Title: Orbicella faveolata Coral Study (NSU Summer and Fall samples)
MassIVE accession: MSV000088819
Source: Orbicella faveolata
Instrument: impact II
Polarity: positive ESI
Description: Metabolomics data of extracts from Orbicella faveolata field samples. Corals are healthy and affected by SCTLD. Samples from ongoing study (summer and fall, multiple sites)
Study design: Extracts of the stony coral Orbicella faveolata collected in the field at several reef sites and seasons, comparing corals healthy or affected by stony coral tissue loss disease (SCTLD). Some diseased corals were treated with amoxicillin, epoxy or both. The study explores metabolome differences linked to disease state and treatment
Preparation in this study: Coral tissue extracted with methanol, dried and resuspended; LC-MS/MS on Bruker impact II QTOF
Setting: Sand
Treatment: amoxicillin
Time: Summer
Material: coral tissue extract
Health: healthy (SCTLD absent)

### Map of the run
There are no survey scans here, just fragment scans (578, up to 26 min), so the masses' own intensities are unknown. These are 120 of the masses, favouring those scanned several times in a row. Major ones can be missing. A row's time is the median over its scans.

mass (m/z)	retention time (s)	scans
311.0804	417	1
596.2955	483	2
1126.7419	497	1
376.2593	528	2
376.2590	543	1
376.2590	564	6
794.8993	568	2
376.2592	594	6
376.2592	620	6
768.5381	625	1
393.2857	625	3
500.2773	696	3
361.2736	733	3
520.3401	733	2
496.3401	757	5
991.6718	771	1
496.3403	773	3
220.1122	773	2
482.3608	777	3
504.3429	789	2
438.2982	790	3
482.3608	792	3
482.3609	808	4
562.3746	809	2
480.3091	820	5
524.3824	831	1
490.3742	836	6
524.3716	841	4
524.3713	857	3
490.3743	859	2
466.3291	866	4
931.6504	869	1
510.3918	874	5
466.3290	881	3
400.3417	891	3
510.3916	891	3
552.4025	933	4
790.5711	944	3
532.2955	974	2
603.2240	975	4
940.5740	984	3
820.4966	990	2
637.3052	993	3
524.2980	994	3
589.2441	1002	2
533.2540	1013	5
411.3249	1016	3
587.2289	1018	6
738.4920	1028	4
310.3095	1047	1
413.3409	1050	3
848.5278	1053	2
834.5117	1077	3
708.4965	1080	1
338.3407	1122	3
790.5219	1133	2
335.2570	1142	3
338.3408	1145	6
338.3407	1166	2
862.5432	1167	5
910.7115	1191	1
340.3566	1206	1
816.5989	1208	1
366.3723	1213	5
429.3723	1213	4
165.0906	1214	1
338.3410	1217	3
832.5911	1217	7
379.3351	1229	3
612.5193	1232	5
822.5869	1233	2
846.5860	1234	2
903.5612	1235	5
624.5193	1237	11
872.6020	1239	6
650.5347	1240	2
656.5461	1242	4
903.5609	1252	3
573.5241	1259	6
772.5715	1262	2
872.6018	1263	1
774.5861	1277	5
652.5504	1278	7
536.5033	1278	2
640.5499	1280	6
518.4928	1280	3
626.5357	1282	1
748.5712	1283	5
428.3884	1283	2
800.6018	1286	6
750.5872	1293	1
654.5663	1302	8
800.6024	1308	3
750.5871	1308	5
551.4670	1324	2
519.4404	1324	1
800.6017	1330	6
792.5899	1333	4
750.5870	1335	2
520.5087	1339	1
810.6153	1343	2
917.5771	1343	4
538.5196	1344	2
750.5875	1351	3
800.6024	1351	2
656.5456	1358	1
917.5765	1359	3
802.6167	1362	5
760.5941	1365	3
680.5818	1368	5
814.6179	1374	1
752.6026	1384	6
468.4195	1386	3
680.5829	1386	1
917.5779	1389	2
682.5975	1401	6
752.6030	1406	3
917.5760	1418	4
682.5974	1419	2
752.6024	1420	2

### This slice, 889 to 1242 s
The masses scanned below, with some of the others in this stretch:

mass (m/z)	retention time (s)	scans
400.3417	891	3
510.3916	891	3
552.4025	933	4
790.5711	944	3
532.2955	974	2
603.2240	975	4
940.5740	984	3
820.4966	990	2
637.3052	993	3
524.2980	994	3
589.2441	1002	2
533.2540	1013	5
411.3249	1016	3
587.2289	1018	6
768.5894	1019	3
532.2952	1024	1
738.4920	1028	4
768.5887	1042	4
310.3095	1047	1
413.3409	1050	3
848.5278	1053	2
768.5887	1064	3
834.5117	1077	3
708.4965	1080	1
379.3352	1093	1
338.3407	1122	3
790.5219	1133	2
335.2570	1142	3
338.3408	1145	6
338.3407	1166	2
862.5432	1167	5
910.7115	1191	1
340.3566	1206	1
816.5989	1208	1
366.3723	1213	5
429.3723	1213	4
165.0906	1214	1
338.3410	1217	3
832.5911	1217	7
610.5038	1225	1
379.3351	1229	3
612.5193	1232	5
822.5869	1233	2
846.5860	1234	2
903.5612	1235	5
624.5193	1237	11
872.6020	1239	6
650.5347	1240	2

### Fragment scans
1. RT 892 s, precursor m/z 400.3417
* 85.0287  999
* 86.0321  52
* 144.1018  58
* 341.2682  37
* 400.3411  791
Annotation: Composition C23H46NO4+; not identified further. (p = 1.00).
Peaks:
- 85.0287 C4H5O2+
- 144.1018 C7H14NO2+
- 400.3411 C23H46NO4+ precursor

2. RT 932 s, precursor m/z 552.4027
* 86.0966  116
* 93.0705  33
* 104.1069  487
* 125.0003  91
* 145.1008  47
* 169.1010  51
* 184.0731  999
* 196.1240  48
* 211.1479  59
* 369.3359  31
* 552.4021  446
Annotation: [M+H]+ of LPC 20:0, C28H58NO7P (rule-based lipid annotation).
Peaks:
- 86.0966 C5H12N+
- 104.1069 C5H14NO+
- 125.0003 C2H6O4P+
- 145.1008 C11H13+
- 169.1010 C13H13+
- 184.0731 C5H15NO4P+
- 211.1479 C16H19+
- 552.4021 C28H59NO7P+ precursor

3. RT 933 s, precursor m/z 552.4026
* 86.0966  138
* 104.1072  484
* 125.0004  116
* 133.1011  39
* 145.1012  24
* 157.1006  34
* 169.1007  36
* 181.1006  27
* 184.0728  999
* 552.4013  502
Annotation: LPC 20:0, C28H58NO7P, [M+H]+; lysophosphatidylcholine by its class-specific fragments. Branching and the place of the chain on the backbone are not determined.
Peaks:
- 86.0966 C5H12N+
- 104.1072 C5H14NO+
- 125.0004 C2H6O4P+
- 184.0728 C5H15NO4P+
- 552.4013 C28H59NO7P+ precursor

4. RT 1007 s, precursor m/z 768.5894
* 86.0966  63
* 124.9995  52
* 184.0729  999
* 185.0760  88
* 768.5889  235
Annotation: Level 3: PC O-36:4 | C44H82NO7P | [M+H]+.
Peaks:
- 86.0966 C5H12N+
- 124.9995 C2H6O4P+
- 184.0729 C5H15NO4P+
- 768.5889 C44H83NO7P+ precursor

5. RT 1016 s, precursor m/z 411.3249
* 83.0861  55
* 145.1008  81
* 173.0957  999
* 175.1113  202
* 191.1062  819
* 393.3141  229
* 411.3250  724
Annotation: Composition C28H43O2+; not identified further. (p = 1.00).
Peaks:
- 83.0861 C6H11+
- 145.1008 C11H13+
- 173.0957 C12H13O+
- 175.1113 C12H15O+
- 191.1062 C12H15O2+
- 393.3141 C28H41O+ (loss of H2O)
- 411.3250 C28H43O2+ precursor

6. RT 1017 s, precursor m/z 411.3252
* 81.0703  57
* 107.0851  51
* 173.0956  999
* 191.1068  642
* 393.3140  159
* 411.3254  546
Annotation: Composition C28H43O2+; not identified further. (p = 1.00).
Peaks:
- 81.0703 C6H9+
- 107.0851 C8H11+
- 173.0956 C12H13O+
- 191.1068 C12H15O2+
- 393.3140 C28H41O+ (loss of H2O)
- 411.3254 C28H43O2+ precursor

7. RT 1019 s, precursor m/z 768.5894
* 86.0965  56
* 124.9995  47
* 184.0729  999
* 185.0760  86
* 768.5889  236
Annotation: [M+H]+ of PC O-36:4, C44H82NO7P (rule-based lipid annotation).
Peaks:
- 86.0965 C5H12N+
- 124.9995 C2H6O4P+
- 184.0729 C5H15NO4P+
- 768.5889 C44H83NO7P+ precursor

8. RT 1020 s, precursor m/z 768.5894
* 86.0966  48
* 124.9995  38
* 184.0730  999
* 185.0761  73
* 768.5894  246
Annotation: Level 3: PC O-36:4 | C44H82NO7P | [M+H]+. Only the total of carbons and double bonds is known.
Peaks:
- 86.0966 C5H12N+
- 184.0730 C5H15NO4P+
- 768.5894 C44H83NO7P+ precursor

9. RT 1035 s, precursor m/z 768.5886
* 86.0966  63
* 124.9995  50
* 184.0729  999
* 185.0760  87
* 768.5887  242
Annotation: ether phosphatidylcholine; PC O-36:4; C44H82NO7P; [M+H]+. Sum composition; the individual chains are not resolved.
Peaks:
- 86.0966 C5H12N+
- 124.9995 C2H6O4P+
- 184.0729 C5H15NO4P+
- 768.5887 C44H83NO7P+ precursor

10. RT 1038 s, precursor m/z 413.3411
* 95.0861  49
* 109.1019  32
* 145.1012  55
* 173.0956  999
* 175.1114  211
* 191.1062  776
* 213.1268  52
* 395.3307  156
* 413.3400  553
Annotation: Ion C28H45O2+, likely [M+H]+ of C28H44O2; structure open. (p = 0.98).
Peaks:
- 95.0861 C7H11+
- 145.1012 C11H13+
- 173.0956 C12H13O+
- 175.1114 C12H15O+
- 191.1062 C12H15O2+
- 213.1268 C15H17O+
- 395.3307 C28H43O+ (loss of H2O)
- 413.3400 C28H45O2+ precursor
Ranked candidates for C28H44O2 [M+H]+:
- CC(C)C(C)CCC(C)C1CCC2C3=C(CCC21C)C1(C)CCC(O)CC1=CC3=O (in silico): 0.20
- not listed: 0.80

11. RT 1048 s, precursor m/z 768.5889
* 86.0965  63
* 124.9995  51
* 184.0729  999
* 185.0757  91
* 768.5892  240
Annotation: [M+H]+ of PC O-36:4, C44H82NO7P (rule-based lipid annotation).
Peaks:
- 86.0965 C5H12N+
- 124.9995 C2H6O4P+
- 184.0729 C5H15NO4P+
- 768.5892 C44H83NO7P+ precursor

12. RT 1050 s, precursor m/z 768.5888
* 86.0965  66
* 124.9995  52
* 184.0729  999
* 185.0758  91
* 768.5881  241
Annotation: [M+H]+ of PC O-36:4, C44H82NO7P (rule-based lipid annotation).
Peaks:
- 86.0965 C5H12N+
- 124.9995 C2H6O4P+
- 184.0729 C5H15NO4P+
- 768.5881 C44H83NO7P+ precursor

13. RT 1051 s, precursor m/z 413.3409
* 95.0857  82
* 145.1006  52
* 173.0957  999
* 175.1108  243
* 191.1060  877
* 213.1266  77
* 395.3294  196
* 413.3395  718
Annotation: Ion C28H45O2+, likely [M+H]+ of C28H44O2; structure open. (p = 0.98).
Peaks:
- 95.0857 C7H11+
- 145.1006 C11H13+
- 173.0957 C12H13O+
- 175.1108 C12H15O+
- 191.1060 C12H15O2+
- 213.1266 C15H17O+
- 395.3294 C28H43O+ (loss of H2O)
- 413.3395 C28H45O2+ precursor
Ranked candidates for C28H44O2 [M+H]+:
- CC(C)C(C)CCC(C)C1CCC2C3=C(CCC21C)C1(C)CCC(O)CC1=CC3=O (in silico): 0.20
- not listed: 0.80

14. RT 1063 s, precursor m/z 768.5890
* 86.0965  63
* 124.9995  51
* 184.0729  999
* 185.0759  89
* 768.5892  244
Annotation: Level 3: PC O-36:4 | C44H82NO7P | [M+H]+.
Peaks:
- 86.0965 C5H12N+
- 124.9995 C2H6O4P+
- 184.0729 C5H15NO4P+
- 768.5892 C44H83NO7P+ precursor

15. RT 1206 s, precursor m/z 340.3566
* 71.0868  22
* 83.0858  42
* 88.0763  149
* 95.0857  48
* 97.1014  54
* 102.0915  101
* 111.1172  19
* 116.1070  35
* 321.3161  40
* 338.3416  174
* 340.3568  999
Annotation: Composition C22H46NO+; not identified further. (p = 1.00). Likely class: Fatty Acyls.
Peaks:
- 83.0858 C6H11+
- 88.0763 C4H10NO+
- 95.0857 C7H11+
- 97.1014 C7H13+
- 102.0915 C5H12NO+
- 111.1172 C8H15+
- 116.1070 C6H14NO+
- 340.3568 C22H46NO+ precursor

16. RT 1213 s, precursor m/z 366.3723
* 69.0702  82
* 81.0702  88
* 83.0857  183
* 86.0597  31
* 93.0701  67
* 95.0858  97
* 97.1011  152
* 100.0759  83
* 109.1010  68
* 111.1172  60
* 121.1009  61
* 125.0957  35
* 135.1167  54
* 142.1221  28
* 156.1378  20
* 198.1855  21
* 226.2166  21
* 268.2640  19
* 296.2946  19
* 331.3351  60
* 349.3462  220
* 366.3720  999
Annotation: Ion C24H48NO+, likely [M+H]+ of C24H47NO; structure open. (p = 0.91).
Peaks:
- 69.0702 C5H9+
- 81.0702 C6H9+
- 83.0857 C6H11+
- 86.0597 C4H8NO+
- 93.0701 C7H9+
- 95.0858 C7H11+
- 97.1011 C7H13+
- 100.0759 C5H10NO+
- 109.1010 C8H13+
- 111.1172 C8H15+
- 121.1009 C9H13+
- 125.0957 C8H13O+
- 135.1167 C10H15+
- 142.1221 C8H16NO+
- 156.1378 C9H18NO+
- 198.1855 C12H24NO+
- 226.2166 C14H28NO+
- 268.2640 C17H34NO+ (loss of C7H14)
- 296.2946 C19H38NO+ (loss of C5H10)
- 331.3351 C24H43+ (loss of H2O + NH3)
- 349.3462 C24H45O+ (loss of NH3)
- 366.3720 C24H48NO+ precursor

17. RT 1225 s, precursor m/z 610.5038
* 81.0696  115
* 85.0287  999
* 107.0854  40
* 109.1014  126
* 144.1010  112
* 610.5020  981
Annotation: Tentative formulas, best first: C36H68NO6+, score 0.79. Under C36H68NO6+: fragment formulas: 109.1014 C8H13+, 85.0287 C4H5O2+, 81.0696 C6H9+.

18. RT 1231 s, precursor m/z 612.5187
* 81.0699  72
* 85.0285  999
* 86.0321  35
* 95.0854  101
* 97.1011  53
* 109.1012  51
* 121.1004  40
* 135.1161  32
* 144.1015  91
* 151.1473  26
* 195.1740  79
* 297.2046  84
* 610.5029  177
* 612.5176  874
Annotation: Tentative formulas, best first: C36H70NO6+, score 0.90. Under C36H70NO6+: assigned ions: 297.2046 C17H29O4+, 195.1740 C13H23O+, 121.1004 C9H13+, 109.1012 C8H13+, 97.1011 C7H13+, 95.0854 C7H11+, 85.0285 C4H5O2+, 81.0699 C6H9+.

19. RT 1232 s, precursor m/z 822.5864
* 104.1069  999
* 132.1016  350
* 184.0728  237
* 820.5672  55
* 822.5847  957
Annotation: Tentative composition C50H80NO8+.
Peaks:
- 104.1069 C5H14NO+
- 132.1016 C6H14NO2+
- 822.5847 C50H80NO8+ precursor

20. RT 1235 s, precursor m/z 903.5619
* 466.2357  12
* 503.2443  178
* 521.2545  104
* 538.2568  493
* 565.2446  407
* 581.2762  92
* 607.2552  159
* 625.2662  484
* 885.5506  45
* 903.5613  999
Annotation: [M+H]+ of C55H74N4O7; a weak lead is C=Cc1c(C)c2cc3nc(c4c5nc(cc6[nH]c(cc1[nH]2)c(C)c6CC)C(C)=C5C(=O)OC4(O)C(=O)OC)C(CCC(=O)OCC=C(C)CCCC(C)CCCC(C)CCCC(C)C)C3C or something close to it. (p = 0.60). Likely class: Tetrapyrroles and derivatives.
Peaks:
- 565.2446 C33H33N4O5+
- 581.2762 C34H37N4O5+
- 607.2552 C35H35N4O6+
- 625.2662 C35H37N4O7+
- 885.5506 C55H73N4O6+ (loss of H2O)
- 903.5613 C55H75N4O7+ precursor

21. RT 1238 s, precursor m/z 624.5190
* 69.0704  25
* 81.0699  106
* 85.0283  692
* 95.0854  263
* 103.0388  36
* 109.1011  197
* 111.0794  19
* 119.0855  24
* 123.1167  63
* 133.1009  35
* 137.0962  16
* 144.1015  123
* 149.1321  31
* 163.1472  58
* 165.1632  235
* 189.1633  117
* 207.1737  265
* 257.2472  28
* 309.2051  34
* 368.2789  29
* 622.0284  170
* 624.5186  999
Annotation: Tentative formulas, best first: C37H70NO6+, score 0.69. Under C37H70NO6+: fragments: 368.2789 C21H38NO4+, 309.2051 C18H29O4+, 257.2472 C16H33O2+, 207.1737 C14H23O+, 189.1633 C14H21+, 165.1632 C12H21+, 163.1472 C12H19+, 149.1321 C11H17+, 133.1009 C10H13+, 123.1167 C9H15+, 109.1011 C8H13+, 103.0388 C4H7O3+, 95.0854 C7H11+, 85.0283 C4H5O2+, 81.0699 C6H9+.

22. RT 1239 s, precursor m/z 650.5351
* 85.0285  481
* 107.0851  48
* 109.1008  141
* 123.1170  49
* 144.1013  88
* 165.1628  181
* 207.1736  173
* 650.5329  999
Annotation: Tentative formulas, best first: C39H72NO6+, score 0.78. Under C39H72NO6+: assigned ions: 207.1736 C14H23O+, 165.1628 C12H21+, 123.1170 C9H15+, 109.1008 C8H13+, 107.0851 C8H11+, 85.0285 C4H5O2+.

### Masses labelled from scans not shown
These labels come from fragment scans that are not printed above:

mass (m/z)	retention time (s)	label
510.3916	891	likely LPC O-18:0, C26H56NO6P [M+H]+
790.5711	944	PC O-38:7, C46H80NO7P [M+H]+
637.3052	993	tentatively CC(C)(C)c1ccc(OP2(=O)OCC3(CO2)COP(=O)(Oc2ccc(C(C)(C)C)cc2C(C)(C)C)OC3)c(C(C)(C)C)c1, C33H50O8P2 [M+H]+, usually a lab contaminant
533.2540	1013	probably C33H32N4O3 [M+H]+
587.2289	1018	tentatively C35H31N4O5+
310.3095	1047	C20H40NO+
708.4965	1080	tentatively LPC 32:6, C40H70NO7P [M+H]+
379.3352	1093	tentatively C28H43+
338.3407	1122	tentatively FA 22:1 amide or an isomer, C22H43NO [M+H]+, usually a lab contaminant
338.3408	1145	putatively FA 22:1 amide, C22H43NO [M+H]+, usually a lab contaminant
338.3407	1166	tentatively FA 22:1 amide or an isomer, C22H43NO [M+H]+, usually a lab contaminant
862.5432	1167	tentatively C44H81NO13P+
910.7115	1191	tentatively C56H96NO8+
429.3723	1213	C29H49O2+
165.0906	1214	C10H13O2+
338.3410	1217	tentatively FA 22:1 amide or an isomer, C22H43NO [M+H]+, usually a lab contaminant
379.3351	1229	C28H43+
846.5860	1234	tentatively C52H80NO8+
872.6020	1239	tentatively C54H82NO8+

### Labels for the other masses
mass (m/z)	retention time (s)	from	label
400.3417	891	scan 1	C23H46NO4+
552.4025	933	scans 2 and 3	LPC 20:0, C28H58NO7P [M+H]+
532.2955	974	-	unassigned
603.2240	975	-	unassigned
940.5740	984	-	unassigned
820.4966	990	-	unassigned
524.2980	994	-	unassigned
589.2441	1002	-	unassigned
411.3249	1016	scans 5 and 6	C28H43O2+
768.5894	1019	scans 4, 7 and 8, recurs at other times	PC O-36:4, C44H82NO7P [M+H]+ (perhaps background, or a peak's tail)
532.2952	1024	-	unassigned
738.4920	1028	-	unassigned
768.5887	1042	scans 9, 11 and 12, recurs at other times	PC O-36:4, C44H82NO7P [M+H]+ (perhaps background, or a peak's tail)
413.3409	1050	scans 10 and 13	probably C28H44O2 [M+H]+
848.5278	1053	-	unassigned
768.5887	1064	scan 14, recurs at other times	PC O-36:4, C44H82NO7P [M+H]+ (perhaps background, or a peak's tail)
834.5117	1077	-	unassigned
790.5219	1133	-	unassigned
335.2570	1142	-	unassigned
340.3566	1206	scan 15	C22H46NO+
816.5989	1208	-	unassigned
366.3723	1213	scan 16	probably C24H47NO [M+H]+
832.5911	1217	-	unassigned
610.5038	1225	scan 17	unassigned
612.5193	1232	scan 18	unassigned
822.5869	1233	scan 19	tentatively C50H80NO8+
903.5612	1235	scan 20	tentatively C=Cc1c(C)c2cc3nc(c4c5nc(cc6[nH]c(cc1[nH]2)c(C)c6CC)C(C)=C5C(=O)OC4(O)C(=O)OC)C(CCC(=O)OCC=C(C)CCCC(C)CCCC(C)CCCC(C)C)C3C or an isomer, C55H74N4O7 [M+H]+
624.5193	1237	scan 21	unassigned
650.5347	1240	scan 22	unassigned